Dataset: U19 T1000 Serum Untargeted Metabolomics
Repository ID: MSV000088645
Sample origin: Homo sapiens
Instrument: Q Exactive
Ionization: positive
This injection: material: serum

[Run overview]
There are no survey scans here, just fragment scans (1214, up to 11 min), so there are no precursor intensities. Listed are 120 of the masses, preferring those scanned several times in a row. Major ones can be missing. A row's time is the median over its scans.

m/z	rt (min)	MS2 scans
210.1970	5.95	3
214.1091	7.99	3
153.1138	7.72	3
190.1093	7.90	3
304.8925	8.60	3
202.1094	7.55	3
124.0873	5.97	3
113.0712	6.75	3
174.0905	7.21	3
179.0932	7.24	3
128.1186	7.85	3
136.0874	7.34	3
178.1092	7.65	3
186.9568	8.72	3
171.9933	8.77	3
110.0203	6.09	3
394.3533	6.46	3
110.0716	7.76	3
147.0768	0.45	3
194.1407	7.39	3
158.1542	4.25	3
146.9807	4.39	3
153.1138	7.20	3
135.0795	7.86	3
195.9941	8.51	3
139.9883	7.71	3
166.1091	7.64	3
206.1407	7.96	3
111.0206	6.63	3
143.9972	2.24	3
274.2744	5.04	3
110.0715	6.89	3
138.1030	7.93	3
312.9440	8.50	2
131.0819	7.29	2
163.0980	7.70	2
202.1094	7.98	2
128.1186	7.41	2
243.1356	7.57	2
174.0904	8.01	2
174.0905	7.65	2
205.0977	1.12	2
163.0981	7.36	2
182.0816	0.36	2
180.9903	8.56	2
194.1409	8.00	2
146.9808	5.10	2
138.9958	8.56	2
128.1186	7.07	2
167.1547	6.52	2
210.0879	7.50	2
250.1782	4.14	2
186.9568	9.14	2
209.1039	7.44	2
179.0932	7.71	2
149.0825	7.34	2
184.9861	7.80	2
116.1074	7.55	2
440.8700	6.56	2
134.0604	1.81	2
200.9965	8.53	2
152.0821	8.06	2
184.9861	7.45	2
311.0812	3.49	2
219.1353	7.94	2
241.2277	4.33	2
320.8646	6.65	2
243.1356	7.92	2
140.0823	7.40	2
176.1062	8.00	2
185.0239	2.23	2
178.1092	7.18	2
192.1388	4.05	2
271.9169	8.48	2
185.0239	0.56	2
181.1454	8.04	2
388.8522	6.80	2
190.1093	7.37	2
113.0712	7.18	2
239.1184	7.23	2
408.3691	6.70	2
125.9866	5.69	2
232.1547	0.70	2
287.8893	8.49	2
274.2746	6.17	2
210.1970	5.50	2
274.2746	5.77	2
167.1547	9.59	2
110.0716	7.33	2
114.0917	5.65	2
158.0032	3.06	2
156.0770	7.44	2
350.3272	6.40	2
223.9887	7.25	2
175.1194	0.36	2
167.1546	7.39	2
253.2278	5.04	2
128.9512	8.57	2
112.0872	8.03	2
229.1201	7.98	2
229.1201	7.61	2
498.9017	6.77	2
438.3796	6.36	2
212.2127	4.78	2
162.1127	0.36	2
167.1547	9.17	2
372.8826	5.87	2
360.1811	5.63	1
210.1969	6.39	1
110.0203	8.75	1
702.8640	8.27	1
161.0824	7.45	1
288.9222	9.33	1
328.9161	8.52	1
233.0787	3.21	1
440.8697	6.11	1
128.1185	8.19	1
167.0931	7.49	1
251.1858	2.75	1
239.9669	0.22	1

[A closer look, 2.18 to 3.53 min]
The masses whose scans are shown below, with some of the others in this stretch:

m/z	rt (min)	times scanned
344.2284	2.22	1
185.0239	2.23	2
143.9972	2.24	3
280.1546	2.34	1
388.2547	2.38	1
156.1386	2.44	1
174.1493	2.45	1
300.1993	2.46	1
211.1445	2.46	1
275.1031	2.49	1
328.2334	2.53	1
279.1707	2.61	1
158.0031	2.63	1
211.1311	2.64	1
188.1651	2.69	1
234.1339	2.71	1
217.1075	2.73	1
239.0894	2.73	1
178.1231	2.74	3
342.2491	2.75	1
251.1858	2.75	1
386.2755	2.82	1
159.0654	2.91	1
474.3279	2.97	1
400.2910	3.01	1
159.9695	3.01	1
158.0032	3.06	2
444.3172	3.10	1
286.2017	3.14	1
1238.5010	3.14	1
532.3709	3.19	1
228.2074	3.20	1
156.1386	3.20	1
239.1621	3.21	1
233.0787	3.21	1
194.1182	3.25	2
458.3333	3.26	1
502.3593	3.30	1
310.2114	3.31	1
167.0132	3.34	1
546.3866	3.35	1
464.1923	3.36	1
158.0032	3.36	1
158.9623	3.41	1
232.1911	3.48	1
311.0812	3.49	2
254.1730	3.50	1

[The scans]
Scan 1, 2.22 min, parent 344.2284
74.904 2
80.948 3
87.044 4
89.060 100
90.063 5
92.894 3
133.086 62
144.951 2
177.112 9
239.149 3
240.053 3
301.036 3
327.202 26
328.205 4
heptaethylene glycol, OCCOCCOCCOCCOCCOCCOCCO; C14H30O8, [M+NH4]+. No standard was run. Likely class: Organooxygen compounds.
Peaks:
89.060: C4H9O2+
133.086: C6H13O3+
177.112: C8H17O4+
327.202: C14H31O8+ loss of NH3
Structure candidates for C14H30O8 [M+NH4]+, most likely first:
heptaethylene glycol, OCCOCCOCCOCCOCCOCCOCCO (0.96)
not listed (0.04)

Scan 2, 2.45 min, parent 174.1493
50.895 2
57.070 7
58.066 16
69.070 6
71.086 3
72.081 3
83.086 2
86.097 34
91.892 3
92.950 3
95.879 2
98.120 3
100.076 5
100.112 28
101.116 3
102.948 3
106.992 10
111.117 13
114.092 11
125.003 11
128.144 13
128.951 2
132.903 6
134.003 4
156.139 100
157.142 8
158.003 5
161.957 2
Ion C9H20NO2+, likely [M+H]+ of C9H19NO2; structure open.
Peaks:
57.070: C4H9+ loss of C5H11NO2
58.066: C3H8N+ loss of C6H12O2
69.070: C5H9+ loss of C4H11NO2
86.097: C5H12N+ loss of C4H8O2
100.076: C5H10NO+ loss of C4H10O
100.112: C6H14N+ loss of C3H6O2
111.117: C8H15+ loss of CH5NO2
114.092: C6H12NO+ loss of C3H8O
128.144: C8H18N+ loss of CH2O2
156.139: C9H18NO+ loss of H2O

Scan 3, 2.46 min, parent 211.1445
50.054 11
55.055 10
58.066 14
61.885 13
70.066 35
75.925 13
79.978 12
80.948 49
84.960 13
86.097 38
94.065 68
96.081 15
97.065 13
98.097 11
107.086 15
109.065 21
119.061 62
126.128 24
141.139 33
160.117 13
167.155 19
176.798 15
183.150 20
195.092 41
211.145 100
The ion is C11H19N2O2+. Likely class: Carboxylic acids and derivatives.
Peaks:
55.055: C4H7+ loss of C7H12N2O2
58.066: C3H8N+ loss of C8H11NO2
70.066: C4H8N+ loss of C7H11NO2
86.097: C5H12N+ loss of C6H7NO2
94.065: C6H8N+ loss of C5H11NO2
96.081: C6H10N+ loss of C5H9NO2
97.065: C6H9O+ loss of C5H10N2O
98.097: C6H12N+ loss of C5H7NO2
107.086: C8H11+ loss of C3H8N2O2
109.065: C7H9O+ loss of C4H10N2O
126.128: C8H16N+ loss of C3H3NO2
141.139: C8H17N2+ loss of C3H2O2
167.155: C10H19N2+ loss of CO2
183.150: C10H19N2O+ loss of CO
211.145: C11H19N2O2+ precursor

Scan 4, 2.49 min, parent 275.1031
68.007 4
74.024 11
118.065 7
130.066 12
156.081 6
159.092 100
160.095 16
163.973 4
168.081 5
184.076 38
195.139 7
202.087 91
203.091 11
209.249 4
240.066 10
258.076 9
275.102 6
Formula C14H14N2O4 ([M+H]+), rings plus double bonds: 9. No structure assigned.
Peaks:
74.024: C2H4NO2+
118.065: C8H8N+ loss of C6H7NO4
130.066: C9H8N+ loss of C5H7NO4
156.081: C11H10N+ loss of C3H5NO4
159.092: C10H11N2+ loss of C4H4O4
168.081: C12H10N+ loss of C2H5NO4
184.076: C12H10NO+ loss of C2H5NO3
202.087: C12H12NO2+ loss of C2H3NO2
240.066: C14H10NO3+ loss of H2O + NH3
258.076: C14H12NO4+ loss of NH3
275.102: C14H15N2O4+ precursor

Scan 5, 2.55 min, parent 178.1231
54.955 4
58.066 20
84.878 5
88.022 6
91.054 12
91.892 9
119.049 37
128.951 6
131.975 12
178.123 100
The ion is C11H16NO+.
Peaks:
58.066: C3H8N+ loss of C8H8O
91.054: C7H7+ loss of C4H9NO
119.049: C8H7O+ loss of C3H9N
178.123: C11H16NO+ precursor
Structure candidates for C11H16NO [M]+, most likely first:
(2-formylphenyl)methyl-trimethylazanium, C[N+](C)(C)Cc1ccccc1C=O (0.19)
[(E)-2-(4-hydroxyphenyl)ethenyl]-trimethylazanium, C[N+](C)(C)C=Cc1ccc(O)cc1 (0.09)
(3-formylphenyl)methyl-trimethylazanium, C[N+](C)(C)Cc1cccc(C=O)c1 (0.05)
trimethyl(phenacyl)azanium, C[N+](C)(C)CC(=O)c1ccccc1 (0.04)
not listed (0.63)

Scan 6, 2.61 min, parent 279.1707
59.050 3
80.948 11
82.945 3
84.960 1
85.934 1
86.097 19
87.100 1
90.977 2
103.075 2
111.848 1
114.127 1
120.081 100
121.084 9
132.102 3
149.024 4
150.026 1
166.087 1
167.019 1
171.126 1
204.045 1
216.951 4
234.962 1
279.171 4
Ion C15H23N2O3+, likely [M+H]+ of C15H22N2O3; structure open. Likely class: Carboxylic acids and derivatives.
Peaks:
86.097: C5H12N+ loss of C10H11NO3
120.081: C8H10N+ loss of C7H13NO3
279.171: C15H23N2O3+ precursor

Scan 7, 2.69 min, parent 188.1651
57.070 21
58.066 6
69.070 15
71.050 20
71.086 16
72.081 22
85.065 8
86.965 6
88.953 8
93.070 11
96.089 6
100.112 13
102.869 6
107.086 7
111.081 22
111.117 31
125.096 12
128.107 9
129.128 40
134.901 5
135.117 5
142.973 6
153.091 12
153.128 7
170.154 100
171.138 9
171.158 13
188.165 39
The ion is C10H22NO2+.
Peaks:
57.070: C4H9+ loss of C6H13NO2
58.066: C3H8N+ loss of C7H14O2
69.070: C5H9+ loss of C5H13NO2
71.050: C4H7O+ loss of C6H15NO
71.086: C5H11+ loss of C5H11NO2
72.081: C4H10N+ loss of C6H12O2
85.065: C5H9O+ loss of C5H13NO
93.070: C7H9+
100.112: C6H14N+ loss of C4H8O2
107.086: C8H11+
111.081: C7H11O+
111.117: C8H15+ loss of C2H7NO2
125.096: C8H13O+
128.107: C7H14NO+ loss of C3H8O
129.128: C8H17O+ loss of C2H5NO
135.117: C10H15+ loss of 2 H2O + NH3
153.128: C10H17O+ loss of H2O + NH3
170.154: C10H20NO+ loss of H2O
171.138: C10H19O2+ loss of NH3
188.165: C10H22NO2+ precursor

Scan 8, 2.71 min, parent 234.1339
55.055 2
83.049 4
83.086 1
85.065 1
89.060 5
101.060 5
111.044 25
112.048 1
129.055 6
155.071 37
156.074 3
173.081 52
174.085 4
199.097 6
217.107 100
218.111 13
The ion is C10H20NO5+.
Peaks:
89.060: C4H9O2+ loss of C6H11NO3
101.060: C5H9O2+ loss of C5H11NO3
111.044: C6H7O2+
129.055: C6H9O3+ loss of C4H11NO2
155.071: C8H11O3+
173.081: C8H13O4+ loss of C2H7NO
199.097: C10H15O4+ loss of H2O + NH3
217.107: C10H17O5+ loss of NH3

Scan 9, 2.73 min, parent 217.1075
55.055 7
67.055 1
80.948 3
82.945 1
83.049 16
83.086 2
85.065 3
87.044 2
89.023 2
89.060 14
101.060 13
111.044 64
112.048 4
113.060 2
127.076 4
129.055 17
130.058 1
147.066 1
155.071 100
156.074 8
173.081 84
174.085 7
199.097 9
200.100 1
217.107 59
The ion is C10H17O5+.
Peaks:
55.055: C4H7+ loss of C6H10O5
83.049: C5H7O+ loss of C5H10O4
89.060: C4H9O2+ loss of C6H8O3
101.060: C5H9O2+ loss of C5H8O3
111.044: C6H7O2+ loss of C4H10O3
127.076: C7H11O2+ loss of C3H6O3
129.055: C6H9O3+ loss of C4H8O2
155.071: C8H11O3+ loss of C2H6O2
173.081: C8H13O4+ loss of C2H4O
199.097: C10H15O4+ loss of H2O
217.107: C10H17O5+ precursor

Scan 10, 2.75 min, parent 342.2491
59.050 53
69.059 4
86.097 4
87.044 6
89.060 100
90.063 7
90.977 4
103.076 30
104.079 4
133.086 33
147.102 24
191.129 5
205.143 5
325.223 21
Ion C15H36NO7+, likely [M+NH4]+ of C15H32O7; structure open. Likely class: Organooxygen compounds.
Peaks:
59.050: C3H7O+
87.044: C4H7O2+
89.060: C4H9O2+
103.076: C5H11O2+
133.086: C6H13O3+
147.102: C7H15O3+
325.223: C15H33O7+ loss of NH3
Structure candidates for C15H32O7 [M+NH4]+, most likely first:
CCOCCOCCOCCOCCOCCOCCOC (0.11)
COCCOCCCOCCOCCOCCOCCOC (in silico) (0.08)
OCCCOCCCOCCCOCCOCCOCCO (in silico) (0.03)
not listed (0.78)

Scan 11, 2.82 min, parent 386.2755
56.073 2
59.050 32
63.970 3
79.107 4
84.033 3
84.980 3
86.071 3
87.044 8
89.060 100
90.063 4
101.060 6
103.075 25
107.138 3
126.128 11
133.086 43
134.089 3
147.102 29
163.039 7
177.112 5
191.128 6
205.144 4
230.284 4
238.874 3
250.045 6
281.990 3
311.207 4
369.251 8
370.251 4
Ion C17H40NO8+, likely [M+NH4]+ of C17H36O8; structure open. Likely class: Organooxygen compounds.
Peaks:
59.050: C3H7O+
87.044: C4H7O2+
89.060: C4H9O2+
101.060: C5H9O2+
103.075: C5H11O2+
133.086: C6H13O3+
147.102: C7H15O3+
177.112: C8H17O4+
191.128: C9H19O4+
311.207: C14H31O7+ loss of C3H9NO

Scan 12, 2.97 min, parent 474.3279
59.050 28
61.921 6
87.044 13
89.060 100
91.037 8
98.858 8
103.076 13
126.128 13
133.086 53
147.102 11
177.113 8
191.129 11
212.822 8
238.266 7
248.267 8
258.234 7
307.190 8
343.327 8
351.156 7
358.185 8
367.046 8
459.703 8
Ion C21H48NO10+, likely [M+NH4]+ of C21H44O10; structure open. Likely class: Organooxygen compounds.
Peaks:
59.050: C3H7O+
87.044: C4H7O2+
89.060: C4H9O2+
103.076: C5H11O2+
133.086: C6H13O3+
147.102: C7H15O3+
177.113: C8H17O4+
191.129: C9H19O4+
Structure candidates for C21H44O10 [M+NH4]+, most likely first:
CCOCCOCCOCCOCCOCCOCCOCCOCCOCCOC (0.12)
not listed (0.88)

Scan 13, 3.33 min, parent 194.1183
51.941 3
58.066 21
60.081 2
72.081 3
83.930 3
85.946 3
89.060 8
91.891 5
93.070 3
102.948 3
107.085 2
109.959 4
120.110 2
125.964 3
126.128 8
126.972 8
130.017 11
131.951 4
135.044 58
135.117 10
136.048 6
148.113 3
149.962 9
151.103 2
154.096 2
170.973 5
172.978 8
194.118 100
Tentative composition C11H16NO2+.
Peaks:
58.066: C3H8N+ loss of C8H8O2
72.081: C4H10N+ loss of C7H6O2
93.070: C7H9+ loss of C4H7NO2
135.044: C8H7O2+ loss of C3H9N
135.117: C10H15+ loss of CHNO2
148.113: C10H14N+ loss of CH2O2
194.118: C11H16NO2+ precursor
Structure candidates, most likely first:
(3-carboxyphenyl)methyl-trimethylazanium, C[N+](C)(C)Cc1cccc(C(=O)O)c1 as [M]+ (0.34)
(4-carboxyphenyl)methyl-trimethylazanium, C[N+](C)(C)Cc1ccc(C(=O)O)cc1 as [M]+ (0.12)
1,3-Benzodioxolylbutanamine, CCC(N)Cc1ccc2c(c1)OCO2 as [M+H]+ (0.05)
not listed (0.49)

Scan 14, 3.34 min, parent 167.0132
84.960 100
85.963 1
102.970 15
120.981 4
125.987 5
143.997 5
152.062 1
Likely inorganic or metal-containing ion.

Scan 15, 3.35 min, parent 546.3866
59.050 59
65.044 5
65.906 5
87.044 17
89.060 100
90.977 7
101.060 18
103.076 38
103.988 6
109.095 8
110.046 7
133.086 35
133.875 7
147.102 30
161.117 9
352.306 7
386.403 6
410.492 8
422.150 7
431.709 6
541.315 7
Tentative composition C25H56NO11+.
Peaks:
59.050: C3H7O+
87.044: C4H7O2+
89.060: C4H9O2+
101.060: C5H9O2+
103.076: C5H11O2+
133.086: C6H13O3+
147.102: C7H15O3+
161.117: C8H17O3+
Structure candidates for C25H52O11 [M+NH4]+, most likely first:
CCCCOCCOCCOCCOCCOCCOCCOCCOCCOCCOCCOC (0.24)
not listed (0.76)

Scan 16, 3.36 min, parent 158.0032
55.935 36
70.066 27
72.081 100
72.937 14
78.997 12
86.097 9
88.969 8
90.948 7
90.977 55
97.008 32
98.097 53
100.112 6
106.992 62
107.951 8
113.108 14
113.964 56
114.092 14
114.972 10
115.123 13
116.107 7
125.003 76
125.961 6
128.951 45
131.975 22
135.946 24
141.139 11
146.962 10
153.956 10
Formula: undetermined. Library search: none.

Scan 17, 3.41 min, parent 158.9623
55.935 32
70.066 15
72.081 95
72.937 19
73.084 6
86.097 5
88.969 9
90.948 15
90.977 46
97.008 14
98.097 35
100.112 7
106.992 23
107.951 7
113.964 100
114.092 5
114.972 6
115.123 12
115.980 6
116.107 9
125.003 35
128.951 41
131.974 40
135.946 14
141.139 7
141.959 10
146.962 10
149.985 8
Likely salt cluster ion. This scan alone may not settle the call.

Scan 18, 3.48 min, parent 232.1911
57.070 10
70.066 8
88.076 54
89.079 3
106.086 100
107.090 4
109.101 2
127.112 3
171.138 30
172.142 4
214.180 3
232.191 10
Likely N,N-bis(2-hydroxyethyl)octanamide, CCCCCCCC(=O)N(CCO)CCO (C12H25NO3, [M+H]+). Likely class: Fatty Acyls.
Peaks:
57.070: C4H9+ loss of C8H17NO3
70.066: C4H8N+ loss of C8H18O3
88.076: C4H10NO+ loss of C8H16O2
106.086: C4H12NO2+ loss of C8H14O
171.138: C10H19O2+ loss of C2H7NO
232.191: C12H26NO3+ precursor
Structure candidates for C12H25NO3 [M+H]+, most likely first:
N,N-bis(2-hydroxyethyl)octanamide, CCCCCCCC(=O)N(CCO)CCO (0.78)
not listed (0.22)

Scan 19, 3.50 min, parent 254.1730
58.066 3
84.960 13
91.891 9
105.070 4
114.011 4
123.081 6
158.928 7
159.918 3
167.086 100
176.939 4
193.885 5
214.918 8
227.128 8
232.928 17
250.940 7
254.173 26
Comes out with scan 18, and together they fit one molecule, C12H25NO3, as [M+H]+ there and [M+Na]+ here. That would make the ion C12H25NNaO3+.

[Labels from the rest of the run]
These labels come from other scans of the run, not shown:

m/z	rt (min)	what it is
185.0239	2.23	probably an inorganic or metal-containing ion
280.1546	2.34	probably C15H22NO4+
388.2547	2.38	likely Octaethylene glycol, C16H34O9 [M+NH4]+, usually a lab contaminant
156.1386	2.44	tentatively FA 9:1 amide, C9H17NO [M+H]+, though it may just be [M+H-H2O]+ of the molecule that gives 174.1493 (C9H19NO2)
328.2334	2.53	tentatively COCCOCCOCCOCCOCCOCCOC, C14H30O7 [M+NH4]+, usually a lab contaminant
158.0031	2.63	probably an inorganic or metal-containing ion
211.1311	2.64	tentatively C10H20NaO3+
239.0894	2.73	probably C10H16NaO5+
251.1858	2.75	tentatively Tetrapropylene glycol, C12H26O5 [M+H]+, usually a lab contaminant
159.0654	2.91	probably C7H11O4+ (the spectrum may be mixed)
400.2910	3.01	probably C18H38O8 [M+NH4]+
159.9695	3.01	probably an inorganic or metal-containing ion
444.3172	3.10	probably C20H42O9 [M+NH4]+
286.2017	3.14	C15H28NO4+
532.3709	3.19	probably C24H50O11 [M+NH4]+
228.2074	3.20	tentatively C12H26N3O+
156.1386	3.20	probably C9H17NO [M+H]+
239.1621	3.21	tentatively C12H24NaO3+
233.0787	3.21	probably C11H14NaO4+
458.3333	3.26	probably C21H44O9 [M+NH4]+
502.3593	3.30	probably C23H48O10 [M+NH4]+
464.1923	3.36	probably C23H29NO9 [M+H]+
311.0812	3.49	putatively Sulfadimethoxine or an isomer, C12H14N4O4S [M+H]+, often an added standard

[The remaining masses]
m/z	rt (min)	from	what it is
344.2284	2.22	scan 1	heptaethylene glycol, C14H30O8 [M+NH4]+, usually a lab contaminant
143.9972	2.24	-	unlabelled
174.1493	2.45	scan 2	probably C9H19NO2 [M+H]+
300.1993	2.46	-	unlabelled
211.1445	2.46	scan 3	C11H19N2O2+
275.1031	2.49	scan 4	probably C14H14N2O4 [M+H]+
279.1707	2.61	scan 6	probably C15H22N2O3 [M+H]+
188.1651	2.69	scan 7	C10H22NO2+
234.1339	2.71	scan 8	C10H20NO5+
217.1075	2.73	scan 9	C10H17O5+
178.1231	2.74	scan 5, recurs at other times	C11H16NO+ (perhaps background, or a peak's tail)
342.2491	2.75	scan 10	probably C15H32O7 [M+NH4]+
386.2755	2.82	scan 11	probably C17H36O8 [M+NH4]+
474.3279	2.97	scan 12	probably C21H44O10 [M+NH4]+
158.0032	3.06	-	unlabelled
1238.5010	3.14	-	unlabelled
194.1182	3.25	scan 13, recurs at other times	tentatively C11H16NO2+ (perhaps background, or a peak's tail)
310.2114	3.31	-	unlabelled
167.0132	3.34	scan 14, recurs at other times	probably an inorganic or metal-containing ion (perhaps background, or a peak's tail)
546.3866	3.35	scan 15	tentatively C25H56NO11+
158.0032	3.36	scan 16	unlabelled
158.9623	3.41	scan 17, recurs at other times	probably a salt cluster ion (perhaps background, or a peak's tail)
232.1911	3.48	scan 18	likely N,N-bis(2-hydroxyethyl)octanamide, C12H25NO3 [M+H]+, usually a lab contaminant
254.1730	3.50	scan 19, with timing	probably [M+Na]+ of the molecule that gives 232.1911 (likely N,N-bis(2-hydroxyethyl)octanamide), usually a lab contaminant

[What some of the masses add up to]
- At 3.48 min, 2 masses probably come from one molecule, likely N,N-bis(2-hydroxyethyl)octanamide (C12H25NO3), usually a lab contaminant: 232.1911 [M+H]+ and 254.1730 [M+Na]+.